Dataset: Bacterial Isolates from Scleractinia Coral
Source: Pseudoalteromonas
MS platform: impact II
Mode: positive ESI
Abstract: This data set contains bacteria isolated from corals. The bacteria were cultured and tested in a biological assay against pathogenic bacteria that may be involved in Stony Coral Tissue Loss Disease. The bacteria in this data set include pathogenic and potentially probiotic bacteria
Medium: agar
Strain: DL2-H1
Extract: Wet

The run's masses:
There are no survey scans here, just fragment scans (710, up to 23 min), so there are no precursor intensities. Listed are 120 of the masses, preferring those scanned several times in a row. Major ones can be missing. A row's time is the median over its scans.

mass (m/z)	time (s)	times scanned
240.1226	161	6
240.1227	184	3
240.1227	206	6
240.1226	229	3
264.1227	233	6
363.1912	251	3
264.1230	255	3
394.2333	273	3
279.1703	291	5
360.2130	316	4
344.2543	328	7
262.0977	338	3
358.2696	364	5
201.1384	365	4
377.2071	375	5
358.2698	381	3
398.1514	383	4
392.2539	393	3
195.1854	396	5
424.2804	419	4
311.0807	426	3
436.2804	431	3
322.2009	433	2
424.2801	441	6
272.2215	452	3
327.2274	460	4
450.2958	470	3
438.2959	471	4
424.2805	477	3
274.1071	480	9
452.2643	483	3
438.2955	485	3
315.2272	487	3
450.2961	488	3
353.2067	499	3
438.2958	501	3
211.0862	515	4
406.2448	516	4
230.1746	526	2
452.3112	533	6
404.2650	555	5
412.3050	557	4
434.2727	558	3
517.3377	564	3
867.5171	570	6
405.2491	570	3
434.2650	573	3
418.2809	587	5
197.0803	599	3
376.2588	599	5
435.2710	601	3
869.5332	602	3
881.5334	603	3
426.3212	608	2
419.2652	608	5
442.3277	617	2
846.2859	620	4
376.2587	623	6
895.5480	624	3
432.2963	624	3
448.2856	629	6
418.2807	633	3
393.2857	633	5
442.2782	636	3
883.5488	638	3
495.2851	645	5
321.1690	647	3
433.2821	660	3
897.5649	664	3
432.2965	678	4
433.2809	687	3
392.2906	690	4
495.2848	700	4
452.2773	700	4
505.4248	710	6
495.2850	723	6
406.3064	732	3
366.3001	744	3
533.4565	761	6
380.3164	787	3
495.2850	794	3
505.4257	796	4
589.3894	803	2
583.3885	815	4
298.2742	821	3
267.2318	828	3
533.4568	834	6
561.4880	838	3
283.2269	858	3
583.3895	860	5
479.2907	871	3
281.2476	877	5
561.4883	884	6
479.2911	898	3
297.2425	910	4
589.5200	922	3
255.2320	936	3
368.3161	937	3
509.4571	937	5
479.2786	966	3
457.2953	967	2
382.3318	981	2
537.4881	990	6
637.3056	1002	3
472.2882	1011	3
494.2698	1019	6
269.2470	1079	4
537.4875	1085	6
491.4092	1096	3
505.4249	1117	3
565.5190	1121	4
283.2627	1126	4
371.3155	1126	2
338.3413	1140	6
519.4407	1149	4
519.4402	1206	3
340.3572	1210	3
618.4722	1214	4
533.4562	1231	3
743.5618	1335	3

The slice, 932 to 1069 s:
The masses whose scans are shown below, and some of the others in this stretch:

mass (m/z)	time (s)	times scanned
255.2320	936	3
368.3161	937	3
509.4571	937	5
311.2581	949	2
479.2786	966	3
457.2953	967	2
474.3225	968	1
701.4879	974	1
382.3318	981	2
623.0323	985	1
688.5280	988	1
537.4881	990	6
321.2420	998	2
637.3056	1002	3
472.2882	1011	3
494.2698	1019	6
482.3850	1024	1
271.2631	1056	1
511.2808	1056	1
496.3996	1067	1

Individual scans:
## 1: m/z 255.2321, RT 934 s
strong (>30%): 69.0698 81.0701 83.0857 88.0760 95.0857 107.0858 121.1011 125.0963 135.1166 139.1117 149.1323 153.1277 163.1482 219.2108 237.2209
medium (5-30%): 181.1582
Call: Mass differences fit H2O to 237.2209, 2 H2O to 219.2108. Peaks explained: 237.2209 C16H29O+, 219.2108 C16H27+, 95.0857 C7H11+, 83.0857 C6H11+. Likely formula C16H30O2 ([M+H]+, ion C16H31O2+). (p = 0.81).
Ranked candidates for C16H30O2 [M+H]+: 5-hexadecanolide, CCCCCCCCCCCC1CCCC(=O)O1 0.08; 5-Dodecyldihydro-2(3H)-furanone, CCCCCCCCCCCCC1CCC(=O)O1 0.04; 6-isopentyl-9-methyl-5-decenoic acid, CC(C)CCC(=CCCCC(=O)O)CCC(C)C 0.03; not listed 0.85

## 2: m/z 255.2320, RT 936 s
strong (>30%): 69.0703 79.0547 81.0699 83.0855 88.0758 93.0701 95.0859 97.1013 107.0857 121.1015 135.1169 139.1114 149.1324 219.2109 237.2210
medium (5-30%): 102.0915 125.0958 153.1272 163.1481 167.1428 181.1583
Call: Mass differences fit H2O to 237.2210, 2 H2O to 219.2109. Assigned ions: 237.2210 C16H29O+, 219.2109 C16H27+, 97.1013 C7H13+, 95.0859 C7H11+, 93.0701 C7H9+, 83.0855 C6H11+. Likely formula C16H30O2 ([M+H]+, ion C16H31O2+). (p = 0.82).
Ranked candidates for C16H30O2 [M+H]+: 5-hexadecanolide, CCCCCCCCCCCC1CCCC(=O)O1 0.08; 5-Dodecyldihydro-2(3H)-furanone, CCCCCCCCCCCCC1CCC(=O)O1 0.04; 6-isopentyl-9-methyl-5-decenoic acid, CC(C)CCC(=CCCCC(=O)O)CCC(C)C 0.03; not listed 0.85

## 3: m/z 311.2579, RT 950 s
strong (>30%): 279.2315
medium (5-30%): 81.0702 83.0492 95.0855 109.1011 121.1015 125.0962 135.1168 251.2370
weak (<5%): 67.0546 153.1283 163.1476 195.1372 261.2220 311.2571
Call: Mass differences fit CH4O to 279.2315, C2H4O2 to 251.2370. Fragments: 279.2315 C18H31O2+, 95.0855 C7H11+, 81.0702 C6H9+. Likely the lipid FA 18:2;O methyl ester (C19H34O3, [M+H]+). (p = 0.73)

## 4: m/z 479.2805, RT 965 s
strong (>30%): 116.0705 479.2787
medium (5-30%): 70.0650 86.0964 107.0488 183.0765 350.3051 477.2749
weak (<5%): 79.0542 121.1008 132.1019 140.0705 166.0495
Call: Fragments with one fitting formula: 121.1008 C9H13+, 116.0705 C5H10NO2+, 86.0964 C5H12N+, 79.0542 C6H7+, 70.0650 C4H8N+. Commonly read as 86.0964 (leucine or isoleucine immonium), 70.0650 (proline immonium), though other structures fit. Formula: undetermined. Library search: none.

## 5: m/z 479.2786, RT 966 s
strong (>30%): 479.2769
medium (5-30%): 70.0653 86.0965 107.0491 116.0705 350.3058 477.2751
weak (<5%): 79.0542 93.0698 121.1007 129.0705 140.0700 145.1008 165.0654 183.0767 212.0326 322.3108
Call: Fragments with one fitting formula: 121.1007 C9H13+, 116.0705 C5H10NO2+, 86.0965 C5H12N+, 79.0542 C6H7+, 70.0653 C4H8N+. Commonly read as 86.0965 (leucine or isoleucine immonium), 70.0653 (proline immonium), though other structures fit. Formula: undetermined. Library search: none.

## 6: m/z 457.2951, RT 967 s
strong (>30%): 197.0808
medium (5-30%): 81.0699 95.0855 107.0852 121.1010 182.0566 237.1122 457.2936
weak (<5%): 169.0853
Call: Ion formula probably C28H41O5+. This ion alone may not settle the call. (p = 0.67)

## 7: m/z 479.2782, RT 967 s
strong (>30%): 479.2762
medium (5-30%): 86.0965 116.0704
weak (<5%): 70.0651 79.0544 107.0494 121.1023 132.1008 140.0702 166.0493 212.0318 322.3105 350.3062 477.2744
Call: Fragments with one fitting formula: 116.0704 C5H10NO2+, 86.0965 C5H12N+, 79.0544 C6H7+, 70.0651 C4H8N+. Commonly read as 86.0965 (leucine or isoleucine immonium), 70.0651 (proline immonium), though other structures fit. Formula: undetermined. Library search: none.

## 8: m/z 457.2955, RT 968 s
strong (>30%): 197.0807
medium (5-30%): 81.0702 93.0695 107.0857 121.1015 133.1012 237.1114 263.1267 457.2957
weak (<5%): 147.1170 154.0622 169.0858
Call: Ion formula probably C28H41O5+. This ion alone may not settle the call. (p = 0.67)

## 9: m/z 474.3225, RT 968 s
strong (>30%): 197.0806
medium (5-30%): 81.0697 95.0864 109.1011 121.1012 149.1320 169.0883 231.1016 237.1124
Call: Likely formula C28H40O5 ([M+NH4]+, ion C28H44NO5+). A better scan would help confirm this. (p = 0.72)

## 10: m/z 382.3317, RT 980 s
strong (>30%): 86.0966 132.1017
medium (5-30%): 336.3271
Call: Likely formula C23H43NO3 ([M+H]+, ion C23H44NO3+). (p = 0.98) Likely class: Carboxylic acids and derivatives.

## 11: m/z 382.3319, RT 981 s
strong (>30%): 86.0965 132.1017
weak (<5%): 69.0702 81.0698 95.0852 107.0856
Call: Likely formula C23H43NO3 ([M+H]+, ion C23H44NO3+). (p = 0.98) Likely class: Carboxylic acids and derivatives.

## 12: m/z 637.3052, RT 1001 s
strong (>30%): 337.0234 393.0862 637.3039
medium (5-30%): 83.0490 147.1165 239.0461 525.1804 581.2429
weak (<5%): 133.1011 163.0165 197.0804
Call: Mass differences fit C4H8 to 581.2429. Peaks explained: 581.2429 C29H43O8P2+, 393.0862 C15H23O8P2+, 337.0234 C11H15O8P2+. [M+H]+ of C33H50O8P2; best candidate, uncertain: CC(C)(C)c1ccc(OP2(=O)OCC3(CO2)COP(=O)(Oc2ccc(C(C)(C)C)cc2C(C)(C)C)OC3)c(C(C)(C)C)c1. (p = 0.63).
Ranked candidates for C33H50O8P2 [M+H]+: CC(C)(C)c1ccc(OP2(=O)OCC3(CO2)COP(=O)(Oc2ccc(C(C)(C)C)cc2C(C)(C)C)OC3)c(C(C)(C)C)c1 0.63; not listed 0.37

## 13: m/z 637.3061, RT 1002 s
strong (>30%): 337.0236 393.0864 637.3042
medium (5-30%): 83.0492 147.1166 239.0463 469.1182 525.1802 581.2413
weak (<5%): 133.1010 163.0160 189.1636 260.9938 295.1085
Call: Mass differences fit C4H8 to 581.2413. [M+H]+ of C33H50O8P2; best candidate, uncertain: CC(C)(C)c1ccc(OP2(=O)OCC3(CO2)COP(=O)(Oc2ccc(C(C)(C)C)cc2C(C)(C)C)OC3)c(C(C)(C)C)c1. (p = 0.63).
Ranked candidates for C33H50O8P2 [M+H]+: CC(C)(C)c1ccc(OP2(=O)OCC3(CO2)COP(=O)(Oc2ccc(C(C)(C)C)cc2C(C)(C)C)OC3)c(C(C)(C)C)c1 0.63; not listed 0.37

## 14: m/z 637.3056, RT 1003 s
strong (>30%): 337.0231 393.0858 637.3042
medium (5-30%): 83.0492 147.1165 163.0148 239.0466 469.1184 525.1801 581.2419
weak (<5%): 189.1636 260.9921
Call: Mass differences fit C4H8 to 581.2419. [M+H]+ of C33H50O8P2; best candidate, uncertain: CC(C)(C)c1ccc(OP2(=O)OCC3(CO2)COP(=O)(Oc2ccc(C(C)(C)C)cc2C(C)(C)C)OC3)c(C(C)(C)C)c1. (p = 0.63).
Ranked candidates for C33H50O8P2 [M+H]+: CC(C)(C)c1ccc(OP2(=O)OCC3(CO2)COP(=O)(Oc2ccc(C(C)(C)C)cc2C(C)(C)C)OC3)c(C(C)(C)C)c1 0.63; not listed 0.37

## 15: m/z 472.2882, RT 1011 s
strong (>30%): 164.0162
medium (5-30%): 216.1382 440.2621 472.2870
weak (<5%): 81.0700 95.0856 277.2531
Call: Mass differences fit CH4O to 440.2621. Ranked ion formulas (unconfirmed): C28H42NO3S+ 0.24; C22H43NNaO8+ 0.11. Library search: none.

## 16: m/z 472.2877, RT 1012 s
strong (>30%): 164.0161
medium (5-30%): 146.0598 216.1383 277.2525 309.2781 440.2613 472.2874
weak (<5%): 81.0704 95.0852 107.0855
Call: Mass differences fit CH4O to 440.2613. Ranked ion formulas (unconfirmed): C28H42NO3S+ 0.24; C22H43NNaO8+ 0.11. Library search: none.

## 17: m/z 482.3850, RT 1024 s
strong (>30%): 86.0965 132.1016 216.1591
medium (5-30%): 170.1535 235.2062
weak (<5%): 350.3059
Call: Ranked ion formulas (unconfirmed): C28H52NO5+ 0.84. Under C28H52NO5+: fragment formulas: 216.1591 C11H22NO3+, 132.1016 C6H14NO2+. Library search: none.

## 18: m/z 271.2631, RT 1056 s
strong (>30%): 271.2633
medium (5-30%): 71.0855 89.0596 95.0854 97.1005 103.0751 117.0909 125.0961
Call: Likely formula C17H34O2 ([M+H]+, ion C17H35O2+). (p = 0.98). Likely class: Fatty Acyls.
Ranked candidates for C17H34O2 [M+H]+: FA 17:0, CCCCCCCCCCCCCCCCC(=O)O 0.21; Ethyl pentadecanoate, CCCCCCCCCCCCCCC(=O)OCC 0.08; not listed 0.71

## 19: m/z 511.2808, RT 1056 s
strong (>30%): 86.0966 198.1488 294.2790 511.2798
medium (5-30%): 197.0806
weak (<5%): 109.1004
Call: Fragments with one fitting formula: 86.0966 C5H12N+. Commonly read as 86.0966 (leucine or isoleucine immonium), though other structures fit. Ranked ion formulas (unconfirmed): C29H39N2O6+ 0.21. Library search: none.

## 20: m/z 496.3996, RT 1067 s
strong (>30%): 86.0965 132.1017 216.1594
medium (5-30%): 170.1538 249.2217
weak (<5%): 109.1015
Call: Peaks explained: 249.2217 C17H29O+, 216.1594 C11H22NO3+, 170.1538 C10H20NO+, 132.1017 C6H14NO2+, 109.1015 C8H13+, 86.0965 C5H12N+. [M+H]+ of C29H53NO5; a weak lead is Orlistat, CCCCCCCCCCCC(CC1OC(=O)C1CCCCCC)OC(=O)C(CC(C)C)NC=O or something close to it. (p = 0.57). Likely class: Carboxylic acids and derivatives.
Ranked candidates for C29H53NO5 [M+H]+: Orlistat, CCCCCCCCCCCC(CC1OC(=O)C1CCCCCC)OC(=O)C(CC(C)C)NC=O 0.11; CCCCCCCCCCCC1CC(OC(=O)C(CC(C)C)NC=O)C(CCCCCC)C(=O)O1 0.08; CCCCCCC1C(=O)OC1CCCCCCCCCCCC(C)OC(=O)C(CC(C)C)NC=O 0.06; CCCCCCCCCCCC(CC1OC(=O)C1CCCCCC)OC(=O)C(NC=O)C(C)CC 0.05; not listed 0.70

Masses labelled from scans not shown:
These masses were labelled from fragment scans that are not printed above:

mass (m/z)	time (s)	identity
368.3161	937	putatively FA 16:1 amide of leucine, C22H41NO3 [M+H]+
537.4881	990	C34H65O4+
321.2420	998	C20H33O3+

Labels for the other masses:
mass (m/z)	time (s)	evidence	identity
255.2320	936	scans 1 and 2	probably C16H30O2 [M+H]+
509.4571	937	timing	probably [2M+H]+ of the molecule that gives 255.2320 (C16H30O2)
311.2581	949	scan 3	likely FA 18:2;O methyl ester, C19H34O3 [M+H]+
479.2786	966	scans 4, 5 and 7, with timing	probably [M+Na]+ of the molecule that gives 474.3225 (C28H40O5)
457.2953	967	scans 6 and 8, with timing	probably [M+H]+ of the molecule that gives 474.3225 (C28H40O5)
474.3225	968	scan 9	probably C28H40O5 [M+NH4]+
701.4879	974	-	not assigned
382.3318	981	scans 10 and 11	probably C23H43NO3 [M+H]+
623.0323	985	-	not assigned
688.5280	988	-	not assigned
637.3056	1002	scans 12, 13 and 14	tentatively CC(C)(C)c1ccc(OP2(=O)OCC3(CO2)COP(=O)(Oc2ccc(C(C)(C)C)cc2C(C)(C)C)OC3)c(C(C)(C)C)c1, C33H50O8P2 [M+H]+, usually a lab contaminant
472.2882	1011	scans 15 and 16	not assigned
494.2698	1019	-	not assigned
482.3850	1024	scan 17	not assigned
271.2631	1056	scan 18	probably C17H34O2 [M+H]+
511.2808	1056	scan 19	not assigned
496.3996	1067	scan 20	tentatively Orlistat or an isomer, C29H53NO5 [M+H]+

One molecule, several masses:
- At 936 s, 2 masses probably come from one molecule, C16H30O2: 255.2320 [M+H]+ and 509.4571 [2M+H]+.
- At 968 s, 3 masses probably come from one molecule, C28H40O5: 474.3225 [M+NH4]+, 457.2953 [M+H]+ and 479.2786 [M+Na]+.